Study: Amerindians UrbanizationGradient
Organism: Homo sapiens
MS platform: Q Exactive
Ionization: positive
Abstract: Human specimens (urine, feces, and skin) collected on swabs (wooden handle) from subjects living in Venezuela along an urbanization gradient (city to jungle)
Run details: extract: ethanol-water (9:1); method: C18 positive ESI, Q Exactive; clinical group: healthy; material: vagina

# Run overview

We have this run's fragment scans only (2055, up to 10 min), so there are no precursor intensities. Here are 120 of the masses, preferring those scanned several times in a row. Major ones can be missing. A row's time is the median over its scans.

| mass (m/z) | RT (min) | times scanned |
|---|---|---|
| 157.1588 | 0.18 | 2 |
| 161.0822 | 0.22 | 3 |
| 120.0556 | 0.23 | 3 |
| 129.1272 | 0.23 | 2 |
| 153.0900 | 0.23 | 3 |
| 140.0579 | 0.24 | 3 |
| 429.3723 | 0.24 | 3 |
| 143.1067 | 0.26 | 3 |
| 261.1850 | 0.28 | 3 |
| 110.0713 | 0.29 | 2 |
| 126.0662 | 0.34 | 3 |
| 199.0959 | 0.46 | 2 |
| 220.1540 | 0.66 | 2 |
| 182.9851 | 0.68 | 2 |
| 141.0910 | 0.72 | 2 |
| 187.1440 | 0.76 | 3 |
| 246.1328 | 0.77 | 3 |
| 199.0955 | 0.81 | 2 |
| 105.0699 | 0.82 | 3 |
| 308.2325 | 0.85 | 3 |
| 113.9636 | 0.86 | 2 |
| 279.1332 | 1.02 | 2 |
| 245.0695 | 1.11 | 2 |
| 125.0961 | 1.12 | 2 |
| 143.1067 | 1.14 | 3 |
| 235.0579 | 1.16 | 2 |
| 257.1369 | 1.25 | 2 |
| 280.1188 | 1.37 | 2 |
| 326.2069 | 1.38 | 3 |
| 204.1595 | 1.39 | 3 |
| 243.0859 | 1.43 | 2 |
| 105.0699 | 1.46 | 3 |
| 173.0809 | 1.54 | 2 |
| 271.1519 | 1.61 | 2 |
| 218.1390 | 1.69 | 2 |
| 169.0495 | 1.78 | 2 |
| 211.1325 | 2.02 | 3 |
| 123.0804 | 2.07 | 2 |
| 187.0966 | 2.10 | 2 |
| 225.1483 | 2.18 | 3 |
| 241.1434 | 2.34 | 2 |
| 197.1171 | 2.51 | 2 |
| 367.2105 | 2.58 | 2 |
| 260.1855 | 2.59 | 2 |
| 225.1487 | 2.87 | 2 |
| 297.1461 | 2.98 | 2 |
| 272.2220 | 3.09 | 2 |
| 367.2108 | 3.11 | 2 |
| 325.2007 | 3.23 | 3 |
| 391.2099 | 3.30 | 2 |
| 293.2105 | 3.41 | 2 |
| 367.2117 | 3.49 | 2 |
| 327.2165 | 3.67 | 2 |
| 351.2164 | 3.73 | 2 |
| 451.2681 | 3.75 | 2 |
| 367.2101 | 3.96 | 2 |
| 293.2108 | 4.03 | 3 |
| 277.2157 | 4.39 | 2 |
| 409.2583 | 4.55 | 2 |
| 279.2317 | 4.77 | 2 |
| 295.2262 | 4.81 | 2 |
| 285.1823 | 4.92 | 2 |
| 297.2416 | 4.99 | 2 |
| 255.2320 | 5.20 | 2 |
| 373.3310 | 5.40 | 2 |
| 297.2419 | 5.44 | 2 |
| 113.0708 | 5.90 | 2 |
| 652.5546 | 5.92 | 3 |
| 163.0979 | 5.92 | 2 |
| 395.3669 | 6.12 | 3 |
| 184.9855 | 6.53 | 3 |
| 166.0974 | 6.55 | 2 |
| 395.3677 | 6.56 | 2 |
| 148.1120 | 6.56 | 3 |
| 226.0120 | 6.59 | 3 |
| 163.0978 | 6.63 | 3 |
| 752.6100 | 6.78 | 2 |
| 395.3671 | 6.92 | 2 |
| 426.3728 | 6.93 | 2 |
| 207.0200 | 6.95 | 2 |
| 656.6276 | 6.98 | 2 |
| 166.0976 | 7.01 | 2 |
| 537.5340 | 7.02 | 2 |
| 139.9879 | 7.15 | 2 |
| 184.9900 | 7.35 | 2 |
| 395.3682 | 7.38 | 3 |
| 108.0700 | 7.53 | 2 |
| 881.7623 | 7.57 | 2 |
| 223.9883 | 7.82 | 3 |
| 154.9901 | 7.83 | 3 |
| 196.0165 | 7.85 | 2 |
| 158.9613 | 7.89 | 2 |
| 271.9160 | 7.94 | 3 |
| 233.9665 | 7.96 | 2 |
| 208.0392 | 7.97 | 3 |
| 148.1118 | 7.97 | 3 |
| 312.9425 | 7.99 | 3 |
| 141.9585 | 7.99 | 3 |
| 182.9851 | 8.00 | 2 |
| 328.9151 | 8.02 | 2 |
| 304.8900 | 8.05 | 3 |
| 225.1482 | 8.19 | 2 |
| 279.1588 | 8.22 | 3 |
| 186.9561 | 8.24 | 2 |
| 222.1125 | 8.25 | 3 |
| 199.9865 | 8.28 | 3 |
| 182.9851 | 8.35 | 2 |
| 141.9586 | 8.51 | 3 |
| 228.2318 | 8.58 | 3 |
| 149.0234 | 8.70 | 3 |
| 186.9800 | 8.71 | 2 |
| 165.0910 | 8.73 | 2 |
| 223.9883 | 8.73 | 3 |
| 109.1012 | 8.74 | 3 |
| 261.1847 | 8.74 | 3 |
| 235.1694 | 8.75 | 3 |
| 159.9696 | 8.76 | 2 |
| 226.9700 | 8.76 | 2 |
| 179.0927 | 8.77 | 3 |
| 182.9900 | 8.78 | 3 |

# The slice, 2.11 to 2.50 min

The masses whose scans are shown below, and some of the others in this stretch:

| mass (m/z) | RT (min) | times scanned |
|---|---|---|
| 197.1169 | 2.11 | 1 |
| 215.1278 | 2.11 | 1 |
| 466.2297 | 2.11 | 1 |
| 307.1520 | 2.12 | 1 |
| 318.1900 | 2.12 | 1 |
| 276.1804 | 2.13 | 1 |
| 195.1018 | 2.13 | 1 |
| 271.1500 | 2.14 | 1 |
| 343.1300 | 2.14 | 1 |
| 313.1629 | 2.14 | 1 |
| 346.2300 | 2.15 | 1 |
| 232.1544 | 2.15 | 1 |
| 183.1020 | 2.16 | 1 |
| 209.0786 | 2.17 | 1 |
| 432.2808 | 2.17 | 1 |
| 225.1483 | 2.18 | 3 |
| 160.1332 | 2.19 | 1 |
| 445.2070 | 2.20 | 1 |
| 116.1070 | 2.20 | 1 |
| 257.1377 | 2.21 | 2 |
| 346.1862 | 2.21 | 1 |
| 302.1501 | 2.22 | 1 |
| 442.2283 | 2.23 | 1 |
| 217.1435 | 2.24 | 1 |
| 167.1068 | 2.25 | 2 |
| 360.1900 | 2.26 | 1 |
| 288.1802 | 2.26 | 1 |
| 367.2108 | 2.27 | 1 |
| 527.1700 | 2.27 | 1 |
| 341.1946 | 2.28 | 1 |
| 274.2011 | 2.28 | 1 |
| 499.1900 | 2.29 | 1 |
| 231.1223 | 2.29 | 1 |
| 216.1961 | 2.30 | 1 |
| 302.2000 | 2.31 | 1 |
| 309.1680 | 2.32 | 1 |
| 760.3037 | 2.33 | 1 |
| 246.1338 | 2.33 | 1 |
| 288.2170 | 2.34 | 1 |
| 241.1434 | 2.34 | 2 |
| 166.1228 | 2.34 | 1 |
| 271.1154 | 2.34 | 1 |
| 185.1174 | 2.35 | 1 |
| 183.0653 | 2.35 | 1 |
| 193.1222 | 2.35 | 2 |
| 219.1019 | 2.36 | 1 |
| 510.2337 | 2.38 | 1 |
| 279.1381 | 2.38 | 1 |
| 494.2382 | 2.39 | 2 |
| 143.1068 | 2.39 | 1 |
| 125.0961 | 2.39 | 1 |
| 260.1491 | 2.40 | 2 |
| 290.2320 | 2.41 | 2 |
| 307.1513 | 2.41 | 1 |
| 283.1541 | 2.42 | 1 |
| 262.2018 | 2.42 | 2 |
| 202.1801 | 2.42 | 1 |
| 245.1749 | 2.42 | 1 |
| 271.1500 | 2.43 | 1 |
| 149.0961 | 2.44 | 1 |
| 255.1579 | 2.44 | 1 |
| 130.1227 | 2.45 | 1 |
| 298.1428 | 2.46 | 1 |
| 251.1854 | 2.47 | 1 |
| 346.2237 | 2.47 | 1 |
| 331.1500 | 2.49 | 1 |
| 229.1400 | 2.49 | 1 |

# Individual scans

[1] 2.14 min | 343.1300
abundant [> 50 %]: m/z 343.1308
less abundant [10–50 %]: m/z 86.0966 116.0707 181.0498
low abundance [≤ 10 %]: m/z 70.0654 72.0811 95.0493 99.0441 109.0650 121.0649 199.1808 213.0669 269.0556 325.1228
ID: Low-mass fragments fit 116.0707 C5H10NO2+, 109.0650 C7H9O+, 86.0966 C5H12N+, 72.0811 C4H10N+, 70.0654 C4H8N+. Tentative formulas, best first: C18H19N2O5+, score 0.41. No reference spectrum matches.

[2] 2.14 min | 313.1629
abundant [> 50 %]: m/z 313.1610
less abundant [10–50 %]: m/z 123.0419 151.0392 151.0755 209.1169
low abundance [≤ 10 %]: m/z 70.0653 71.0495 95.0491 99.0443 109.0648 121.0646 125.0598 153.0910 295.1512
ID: Low-mass fragments fit 99.0443 C5H7O2+, 71.0495 C4H7O+, 70.0653 C4H8N+. No formula scored well. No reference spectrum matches.

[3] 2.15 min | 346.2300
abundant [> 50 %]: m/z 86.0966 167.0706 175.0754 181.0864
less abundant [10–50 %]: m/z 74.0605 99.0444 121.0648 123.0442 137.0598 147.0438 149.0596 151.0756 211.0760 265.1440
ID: Low-mass fragments fit 99.0444 C5H7O2+, 86.0966 C5H12N+, 74.0605 C3H8NO+. No formula scored well. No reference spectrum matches.

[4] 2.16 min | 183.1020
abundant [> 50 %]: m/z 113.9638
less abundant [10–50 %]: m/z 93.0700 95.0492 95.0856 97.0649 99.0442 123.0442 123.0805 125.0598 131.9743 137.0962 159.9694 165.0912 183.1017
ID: The ion is C10H15O3+.
Peak assignments:
  93.0700 C7H9+ loss of C3H6O3
  95.0492 C6H7O+ loss of C4H8O2
  95.0856 C7H11+ loss of C3H4O3
  97.0649 C6H9O+ loss of C4H6O2
  99.0442 C5H7O2+ loss of C5H8O
  123.0442 C7H7O2+ loss of C3H8O
  125.0598 C7H9O2+ loss of C3H6O
  137.0962 C9H13O+ loss of CH2O2
  165.0912 C10H13O2+ loss of H2O
  183.1017 precursor

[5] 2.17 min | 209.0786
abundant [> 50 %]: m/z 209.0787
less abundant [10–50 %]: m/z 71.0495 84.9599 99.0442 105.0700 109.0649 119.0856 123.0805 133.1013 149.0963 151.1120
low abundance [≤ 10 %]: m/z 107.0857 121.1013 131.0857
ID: Ion formula probably C9H14NaO4+.
Peak assignments:
  71.0495 C4H7O+
  99.0442 C5H7O2+
  105.0700 C8H9+
  107.0857 C8H11+
  109.0649 C7H9O+
  209.0787 precursor

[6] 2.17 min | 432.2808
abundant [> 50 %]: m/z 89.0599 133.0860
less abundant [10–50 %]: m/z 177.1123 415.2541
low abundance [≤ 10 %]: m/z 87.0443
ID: [M+NH4]+ of C18H38O10, probably Nonaethylene glycol, OCCOCCOCCOCCOCCOCCOCCOCCOCCO. Class: Organooxygen compounds.
Peak assignments:
  87.0443 C4H7O2+
  89.0599 C4H9O2+
  177.1123 C8H17O4+
  415.2541 C18H39O10+ loss of NH3
Chance of each structure for C18H38O10 [M+NH4]+:
  Nonaethylene glycol, OCCOCCOCCOCCOCCOCCOCCOCCOCCO 88%
  something else 12%

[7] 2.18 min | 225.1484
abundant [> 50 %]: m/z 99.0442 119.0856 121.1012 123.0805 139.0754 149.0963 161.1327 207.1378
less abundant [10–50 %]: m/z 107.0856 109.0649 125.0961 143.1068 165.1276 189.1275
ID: The ion is C13H21O3+.
Peak assignments:
  99.0442 C5H7O2+
  107.0856 C8H11+
  109.0649 C7H9O+
  119.0856 C9H11+
  139.0754 C8H11O2+ loss of C5H10O
  143.1068 C8H15O2+ loss of C5H6O
  149.0963 C10H13O+ loss of C3H8O2
  161.1327 C12H17+ loss of CH2O2 + H2O
  165.1276 C11H17O+ loss of C2H4O2
  189.1275 C13H17O+ loss of 2 H2O
  207.1378 C13H19O2+ loss of H2O

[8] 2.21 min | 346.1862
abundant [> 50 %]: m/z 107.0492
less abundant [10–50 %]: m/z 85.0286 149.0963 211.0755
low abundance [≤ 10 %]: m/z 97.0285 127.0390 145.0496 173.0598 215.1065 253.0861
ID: [M+NH4]+ of C16H24O7; a weak lead is Rhododendrin, CC(CCc1ccc(O)cc1)OC1OC(CO)C(O)C(O)C1O or something close to it.
Peak assignments:
  85.0286 C4H5O2+
  107.0492 C7H7O+
  127.0390 C6H7O3+
  145.0496 C6H9O4+
  149.0963 C10H13O+
  173.0598 C11H9O2+

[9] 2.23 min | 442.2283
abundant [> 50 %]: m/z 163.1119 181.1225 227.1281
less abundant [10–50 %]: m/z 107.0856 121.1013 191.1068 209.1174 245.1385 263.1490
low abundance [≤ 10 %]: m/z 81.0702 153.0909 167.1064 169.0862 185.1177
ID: C18H36NO11+; most likely C18H32O11 as [M+NH4]+. No structure assigned.
Peak assignments:
  81.0702 C6H9+
  107.0856 C8H11+
  153.0909 C9H13O2+
  163.1119 C11H15O+
  167.1064 C10H15O2+
  169.0862 C9H13O3+
  181.1225 C11H17O2+
  185.1177 C10H17O3+
  191.1068 C12H15O2+
  209.1174 C12H17O3+
  227.1281 C12H19O4+
  245.1385 C12H21O5+
  263.1490 C12H23O6+

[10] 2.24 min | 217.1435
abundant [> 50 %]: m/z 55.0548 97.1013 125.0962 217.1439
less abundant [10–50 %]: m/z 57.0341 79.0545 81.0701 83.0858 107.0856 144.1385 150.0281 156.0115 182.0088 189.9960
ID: Tentatively the lipid MG 8:1 (C11H20O4, [M+H]+).
Peak assignments:
  55.0548 C4H7+
  57.0341 C3H5O+
  79.0545 C6H7+
  81.0701 C6H9+
  83.0858 C6H11+
  97.1013 C7H13+
  107.0856 C8H11+
  217.1439 precursor

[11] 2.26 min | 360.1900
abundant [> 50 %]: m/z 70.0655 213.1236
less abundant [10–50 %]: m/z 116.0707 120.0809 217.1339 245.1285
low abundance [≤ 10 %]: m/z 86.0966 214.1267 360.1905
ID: [M+H]+ of C19H25N3O4; probably Phe-Pro-Pro, NC(Cc1ccccc1)C(=O)N1CCCC1C(=O)N1CCCC1C(=O)O or a near isomer.
Peak assignments:
  70.0655 C4H8N+
  86.0966 C5H12N+
  116.0707 C5H10NO2+
  120.0809 C8H10N+
  213.1236 C10H17N2O3+
  217.1339 C13H17N2O+
  245.1285 C14H17N2O2+
  360.1905 precursor

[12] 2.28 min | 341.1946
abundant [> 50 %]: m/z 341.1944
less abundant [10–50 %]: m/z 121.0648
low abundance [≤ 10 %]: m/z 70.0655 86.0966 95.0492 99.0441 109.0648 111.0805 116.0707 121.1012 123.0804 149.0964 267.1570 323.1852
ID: Precursor loses H2O to 323.1852. Low-mass fragments fit 149.0964 C10H13O+, 116.0707 C5H10NO2+, 86.0966 C5H12N+, 70.0655 C4H8N+. No formula scored well. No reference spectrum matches.

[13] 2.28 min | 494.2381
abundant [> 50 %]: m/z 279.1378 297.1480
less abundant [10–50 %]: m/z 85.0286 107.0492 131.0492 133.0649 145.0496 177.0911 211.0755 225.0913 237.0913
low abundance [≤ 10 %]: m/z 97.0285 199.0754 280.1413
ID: C25H36NO9+; most likely C25H32O9 as [M+NH4]+. No structure assigned.
Peak assignments:
  85.0286 C4H5O2+
  97.0285 C5H5O2+
  107.0492 C7H7O+
  131.0492 C9H7O+
  133.0649 C9H9O+
  145.0496 C6H9O4+
  177.0911 C11H13O2+
  199.0754 C13H11O2+
  211.0755 C14H11O2+
  225.0913 C15H13O2+
  237.0913 C16H13O2+
  297.1480 C19H21O3+
Chance of each structure for C25H32O9 [M+NH4]+:
  OCC1OC(Oc2ccc3cc2Oc2ccc(cc2)CCC(O)CC(O)CC3)C(O)C(O)C1O (in silico) 10%
  something else 90%

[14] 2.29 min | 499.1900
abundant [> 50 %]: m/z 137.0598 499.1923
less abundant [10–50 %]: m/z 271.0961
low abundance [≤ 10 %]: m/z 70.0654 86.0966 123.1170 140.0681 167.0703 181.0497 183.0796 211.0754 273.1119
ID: Low-mass fragments fit 86.0966 C5H12N+, 70.0654 C4H8N+. Tentative formulas, best first: C26H31N2O6S+, score 0.14. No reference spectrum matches.

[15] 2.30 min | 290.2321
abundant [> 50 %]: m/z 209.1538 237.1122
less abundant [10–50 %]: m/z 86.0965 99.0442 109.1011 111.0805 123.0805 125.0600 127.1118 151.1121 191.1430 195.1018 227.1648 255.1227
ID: Ion formula probably C15H32NO4+.
Peak assignments:
  99.0442 C5H7O2+
  109.1011 C8H13+
  111.0805 C7H11O+
  125.0600 C7H9O2+
  127.1118 C8H15O+
  151.1121 C10H15O+
  191.1430 C13H19O+
  209.1538 C13H21O2+
  227.1648 C13H23O3+

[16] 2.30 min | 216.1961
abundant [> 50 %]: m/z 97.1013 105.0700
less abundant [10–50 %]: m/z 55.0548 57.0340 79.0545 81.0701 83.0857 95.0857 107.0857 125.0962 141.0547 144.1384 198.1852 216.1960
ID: The ion is C12H26NO2+.
Peak assignments:
  55.0548 C4H7+
  57.0340 C3H5O+
  79.0545 C6H7+
  81.0701 C6H9+
  83.0857 C6H11+
  95.0857 C7H11+
  97.1013 C7H13+
  105.0700 C8H9+
  107.0857 C8H11+
  198.1852 C12H24NO+ loss of H2O
  216.1960 precursor

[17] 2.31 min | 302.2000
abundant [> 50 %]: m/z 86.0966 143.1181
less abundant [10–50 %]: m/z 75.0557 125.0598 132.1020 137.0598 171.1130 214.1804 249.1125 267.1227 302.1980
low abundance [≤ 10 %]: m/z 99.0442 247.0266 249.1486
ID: Low-mass fragments fit 99.0442 C5H7O2+, 86.0966 C5H12N+, 75.0557 C2H7N2O+. No formula scored well. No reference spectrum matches.

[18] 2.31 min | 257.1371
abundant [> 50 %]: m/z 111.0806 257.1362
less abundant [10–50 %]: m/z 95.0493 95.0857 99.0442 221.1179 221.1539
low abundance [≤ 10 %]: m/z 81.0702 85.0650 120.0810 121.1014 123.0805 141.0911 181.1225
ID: Tentative formulas, best first: C13H21O5+, score 0.84. Top candidate: [M+H]+ of C13H20O5. Under C13H21O5+: assigned ions: 221.1179 C13H17O3+, 181.1225 C11H17O2+, 141.0911 C8H13O2+, 111.0806 C7H11O+, 99.0442 C5H7O2+, 95.0857 C7H11+, 95.0493 C6H7O+, 85.0650 C5H9O+, 81.0702 C6H9+. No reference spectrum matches.

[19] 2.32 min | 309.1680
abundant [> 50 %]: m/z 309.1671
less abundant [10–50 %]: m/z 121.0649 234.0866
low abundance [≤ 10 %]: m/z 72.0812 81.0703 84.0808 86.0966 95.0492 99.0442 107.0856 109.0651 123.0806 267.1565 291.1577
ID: Precursor loses H2O to 291.1577, C2H2O to 267.1565. Low-mass fragments fit 109.0651 C7H9O+, 107.0856 C8H11+, 99.0442 C5H7O2+, 86.0966 C5H12N+, 84.0808 C5H10N+, 81.0703 C6H9+, 72.0812 C4H10N+. No formula scored well. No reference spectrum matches.

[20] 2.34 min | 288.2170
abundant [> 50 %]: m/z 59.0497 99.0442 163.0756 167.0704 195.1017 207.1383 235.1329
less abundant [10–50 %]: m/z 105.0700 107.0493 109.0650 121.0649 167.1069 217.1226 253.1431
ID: Ion formula probably C15H30NO4+. This scan alone may not settle the call.
Peak assignments:
  59.0497 C3H7O+
  99.0442 C5H7O2+
  105.0700 C8H9+
  107.0493 C7H7O+
  109.0650 C7H9O+
  121.0649 C8H9O+
  207.1383 C13H19O2+

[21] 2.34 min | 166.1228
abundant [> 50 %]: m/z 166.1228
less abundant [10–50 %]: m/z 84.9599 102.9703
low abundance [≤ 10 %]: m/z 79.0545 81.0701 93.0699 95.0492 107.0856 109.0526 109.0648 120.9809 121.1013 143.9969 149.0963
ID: The ion is C10H16NO+.

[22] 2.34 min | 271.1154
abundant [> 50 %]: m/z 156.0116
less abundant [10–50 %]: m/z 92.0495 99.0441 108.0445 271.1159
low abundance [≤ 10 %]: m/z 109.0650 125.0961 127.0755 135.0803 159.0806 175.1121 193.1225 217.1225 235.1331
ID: Ion formula probably C11H20NaO6+. This spectrum alone may not be enough to confirm it. Some main peaks are unassigned, so the spectrum may be mixed.

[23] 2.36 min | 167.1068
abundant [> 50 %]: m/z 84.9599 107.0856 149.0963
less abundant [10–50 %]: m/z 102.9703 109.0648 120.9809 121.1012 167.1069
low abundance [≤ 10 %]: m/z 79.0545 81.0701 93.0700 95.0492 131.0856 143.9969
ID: The ion is C10H15O2+. Possibly formed in the source.
Peak assignments:
  79.0545 C6H7+ loss of C4H8O2
  81.0701 C6H9+ loss of C4H6O2
  93.0700 C7H9+ loss of C3H6O2
  95.0492 C6H7O+ loss of C4H8O
  107.0856 C8H11+ loss of C2H4O2
  109.0648 C7H9O+ loss of C3H6O
  131.0856 C10H11+ loss of 2 H2O
  149.0963 C10H13O+ loss of H2O
  167.1069 precursor

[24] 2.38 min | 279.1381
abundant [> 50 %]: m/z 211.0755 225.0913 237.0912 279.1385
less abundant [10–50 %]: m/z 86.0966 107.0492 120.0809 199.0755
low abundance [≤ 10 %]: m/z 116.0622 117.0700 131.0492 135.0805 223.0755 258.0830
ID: Precursor loses C3H6 to 237.0912, C5H8 to 211.0755. Low-mass fragments fit 120.0809 C8H10N+, 117.0700 C9H9+, 86.0966 C5H12N+. Tentative formulas, best first: C11H23N2O4S+, score 0.21. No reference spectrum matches.

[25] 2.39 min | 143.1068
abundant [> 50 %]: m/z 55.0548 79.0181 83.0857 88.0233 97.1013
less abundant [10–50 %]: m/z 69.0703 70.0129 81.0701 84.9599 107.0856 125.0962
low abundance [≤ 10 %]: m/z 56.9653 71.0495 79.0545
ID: The ion is C8H15O2+. Possibly formed in the source.
Peak assignments:
  55.0548 C4H7+ loss of C4H8O2
  69.0703 C5H9+ loss of C3H6O2
  71.0495 C4H7O+ loss of C4H8O
  79.0545 C6H7+
  81.0701 C6H9+ loss of C2H6O2
  83.0857 C6H11+ loss of C2H4O2
  97.1013 C7H13+ loss of CH2O2
  107.0856 C8H11+ loss of 2 H2O

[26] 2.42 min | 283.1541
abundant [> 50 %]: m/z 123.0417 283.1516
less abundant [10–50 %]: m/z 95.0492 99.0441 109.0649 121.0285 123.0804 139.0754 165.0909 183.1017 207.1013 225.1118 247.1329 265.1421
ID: Precursor loses 2 H2O to 247.1329. No formula scored well. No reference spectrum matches.

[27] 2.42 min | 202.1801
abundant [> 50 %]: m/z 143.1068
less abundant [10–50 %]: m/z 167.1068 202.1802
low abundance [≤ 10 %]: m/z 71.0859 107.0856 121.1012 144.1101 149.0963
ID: [M]+ of C11H24NO2, probably Hexanoylcholine, CCCCCC(=O)OCC[N+](C)(C)C.
Peak assignments:
  107.0856 C8H11+
  143.1068 C8H15O2+ loss of C3H9N
  202.1802 precursor
Chance of each structure for C11H24NO2 [M]+:
  Hexanoylcholine, CCCCCC(=O)OCC[N+](C)(C)C 72%
  something else 28%

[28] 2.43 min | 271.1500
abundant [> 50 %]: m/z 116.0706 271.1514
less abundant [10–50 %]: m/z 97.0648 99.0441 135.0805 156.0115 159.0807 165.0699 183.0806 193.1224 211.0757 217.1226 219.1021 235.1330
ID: No formula scored well. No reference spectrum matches.

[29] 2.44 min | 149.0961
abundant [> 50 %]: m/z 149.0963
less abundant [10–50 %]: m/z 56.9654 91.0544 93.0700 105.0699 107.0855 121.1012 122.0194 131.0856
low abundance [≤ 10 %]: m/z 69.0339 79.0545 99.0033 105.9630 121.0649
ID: The ion is C10H13O+.
Peak assignments:
  69.0339 C4H5O+ loss of C6H8
  79.0545 C6H7+ loss of C4H6O
  91.0544 C7H7+ loss of C3H6O
  93.0700 C7H9+ loss of C3H4O
  105.0699 C8H9+ loss of C2H4O
  107.0855 C8H11+ loss of C2H2O
  121.0649 C8H9O+ loss of C2H4
  131.0856 C10H11+ loss of H2O
  149.0963 precursor

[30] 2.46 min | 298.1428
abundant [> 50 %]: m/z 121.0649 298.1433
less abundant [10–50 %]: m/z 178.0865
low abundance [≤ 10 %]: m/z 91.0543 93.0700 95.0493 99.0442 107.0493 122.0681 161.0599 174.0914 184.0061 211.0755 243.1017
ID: The ion is C18H20NO3+.
Peak assignments:
  93.0700 C7H9+
  99.0442 C5H7O2+
  107.0493 C7H7O+
  121.0649 C8H9O+
  161.0599 C10H9O2+
  178.0865 C10H12NO2+
  243.1017 C15H15O3+ loss of C3H5N
  298.1433 precursor

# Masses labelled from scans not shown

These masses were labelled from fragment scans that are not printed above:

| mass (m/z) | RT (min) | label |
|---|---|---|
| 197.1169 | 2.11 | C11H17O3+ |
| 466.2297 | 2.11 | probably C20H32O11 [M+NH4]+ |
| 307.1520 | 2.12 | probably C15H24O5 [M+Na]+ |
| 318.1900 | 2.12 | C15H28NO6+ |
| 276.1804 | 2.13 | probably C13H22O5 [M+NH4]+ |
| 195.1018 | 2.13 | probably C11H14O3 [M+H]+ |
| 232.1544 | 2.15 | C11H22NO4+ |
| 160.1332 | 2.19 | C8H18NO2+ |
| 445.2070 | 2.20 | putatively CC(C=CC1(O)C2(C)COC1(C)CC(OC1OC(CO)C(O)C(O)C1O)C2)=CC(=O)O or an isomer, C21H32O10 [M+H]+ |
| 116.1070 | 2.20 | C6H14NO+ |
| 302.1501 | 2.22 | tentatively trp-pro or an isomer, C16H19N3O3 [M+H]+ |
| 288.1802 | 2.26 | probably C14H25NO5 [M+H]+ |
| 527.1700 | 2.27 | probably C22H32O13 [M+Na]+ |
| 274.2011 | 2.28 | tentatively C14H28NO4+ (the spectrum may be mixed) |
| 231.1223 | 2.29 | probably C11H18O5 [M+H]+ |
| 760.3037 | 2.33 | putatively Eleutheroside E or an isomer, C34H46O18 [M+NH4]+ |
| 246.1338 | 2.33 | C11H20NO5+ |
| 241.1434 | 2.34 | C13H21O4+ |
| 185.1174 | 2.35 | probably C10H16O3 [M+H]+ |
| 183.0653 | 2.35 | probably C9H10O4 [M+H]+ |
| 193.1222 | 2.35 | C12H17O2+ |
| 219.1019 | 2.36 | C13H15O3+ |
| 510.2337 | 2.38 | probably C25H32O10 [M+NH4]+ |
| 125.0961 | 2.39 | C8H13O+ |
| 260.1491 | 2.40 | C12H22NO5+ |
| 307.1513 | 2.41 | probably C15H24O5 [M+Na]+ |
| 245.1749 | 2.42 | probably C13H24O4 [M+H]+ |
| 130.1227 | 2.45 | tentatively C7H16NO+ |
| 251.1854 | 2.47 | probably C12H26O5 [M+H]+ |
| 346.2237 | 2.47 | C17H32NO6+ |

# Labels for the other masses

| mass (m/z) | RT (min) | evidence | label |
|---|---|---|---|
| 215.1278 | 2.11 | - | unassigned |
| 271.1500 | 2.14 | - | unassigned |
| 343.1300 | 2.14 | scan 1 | unassigned |
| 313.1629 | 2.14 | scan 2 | unassigned |
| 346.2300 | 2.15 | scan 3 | unassigned |
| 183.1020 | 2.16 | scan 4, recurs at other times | C10H15O3+ (perhaps background, or a peak's tail) |
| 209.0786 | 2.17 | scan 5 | tentatively C9H14NaO4+ |
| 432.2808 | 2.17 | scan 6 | likely Nonaethylene glycol, C18H38O10 [M+NH4]+, usually a lab contaminant |
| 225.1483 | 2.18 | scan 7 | C13H21O3+ |
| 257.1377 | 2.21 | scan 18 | unassigned |
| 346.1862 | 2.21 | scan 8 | tentatively Rhododendrin or an isomer, C16H24O7 [M+NH4]+ |
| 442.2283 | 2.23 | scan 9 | probably C18H32O11 [M+NH4]+ |
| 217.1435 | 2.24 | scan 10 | tentatively MG 8:1, C11H20O4 [M+H]+ |
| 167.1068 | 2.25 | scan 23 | C10H15O2+ |
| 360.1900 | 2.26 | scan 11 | likely Phe-Pro-Pro or an isomer, C19H25N3O4 [M+H]+ |
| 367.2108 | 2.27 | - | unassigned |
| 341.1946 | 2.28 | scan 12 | unassigned |
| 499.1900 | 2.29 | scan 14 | unassigned |
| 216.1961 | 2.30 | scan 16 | C12H26NO2+ |
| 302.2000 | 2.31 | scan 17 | unassigned |
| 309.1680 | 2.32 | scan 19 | unassigned |
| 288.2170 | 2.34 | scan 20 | tentatively C15H30NO4+ |
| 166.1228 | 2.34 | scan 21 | probably C10H16NO+ |
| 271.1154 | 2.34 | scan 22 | tentatively C11H20NaO6+ (the spectrum may be mixed) |
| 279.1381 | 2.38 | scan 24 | unassigned |
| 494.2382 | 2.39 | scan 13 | probably C25H32O9 [M+NH4]+ |
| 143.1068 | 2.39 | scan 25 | C8H15O2+ |
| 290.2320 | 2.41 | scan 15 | tentatively C15H32NO4+ |
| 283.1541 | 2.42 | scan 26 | unassigned |
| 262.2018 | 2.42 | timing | probably [M+NH4]+ of the molecule that gives 245.1749 (C13H24O4) |
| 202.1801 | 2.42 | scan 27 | likely Hexanoylcholine, C11H24NO2 [M]+ |
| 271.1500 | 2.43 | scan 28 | unassigned |
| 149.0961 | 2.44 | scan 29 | C10H13O+ |
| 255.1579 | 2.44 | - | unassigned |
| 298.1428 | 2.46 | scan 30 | C18H20NO3+ |
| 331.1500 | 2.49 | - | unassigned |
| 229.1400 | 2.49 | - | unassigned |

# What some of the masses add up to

- At 2.42 min, 2 masses probably come from one molecule, C13H24O4: 245.1749 [M+H]+ and 262.2018 [M+NH4]+.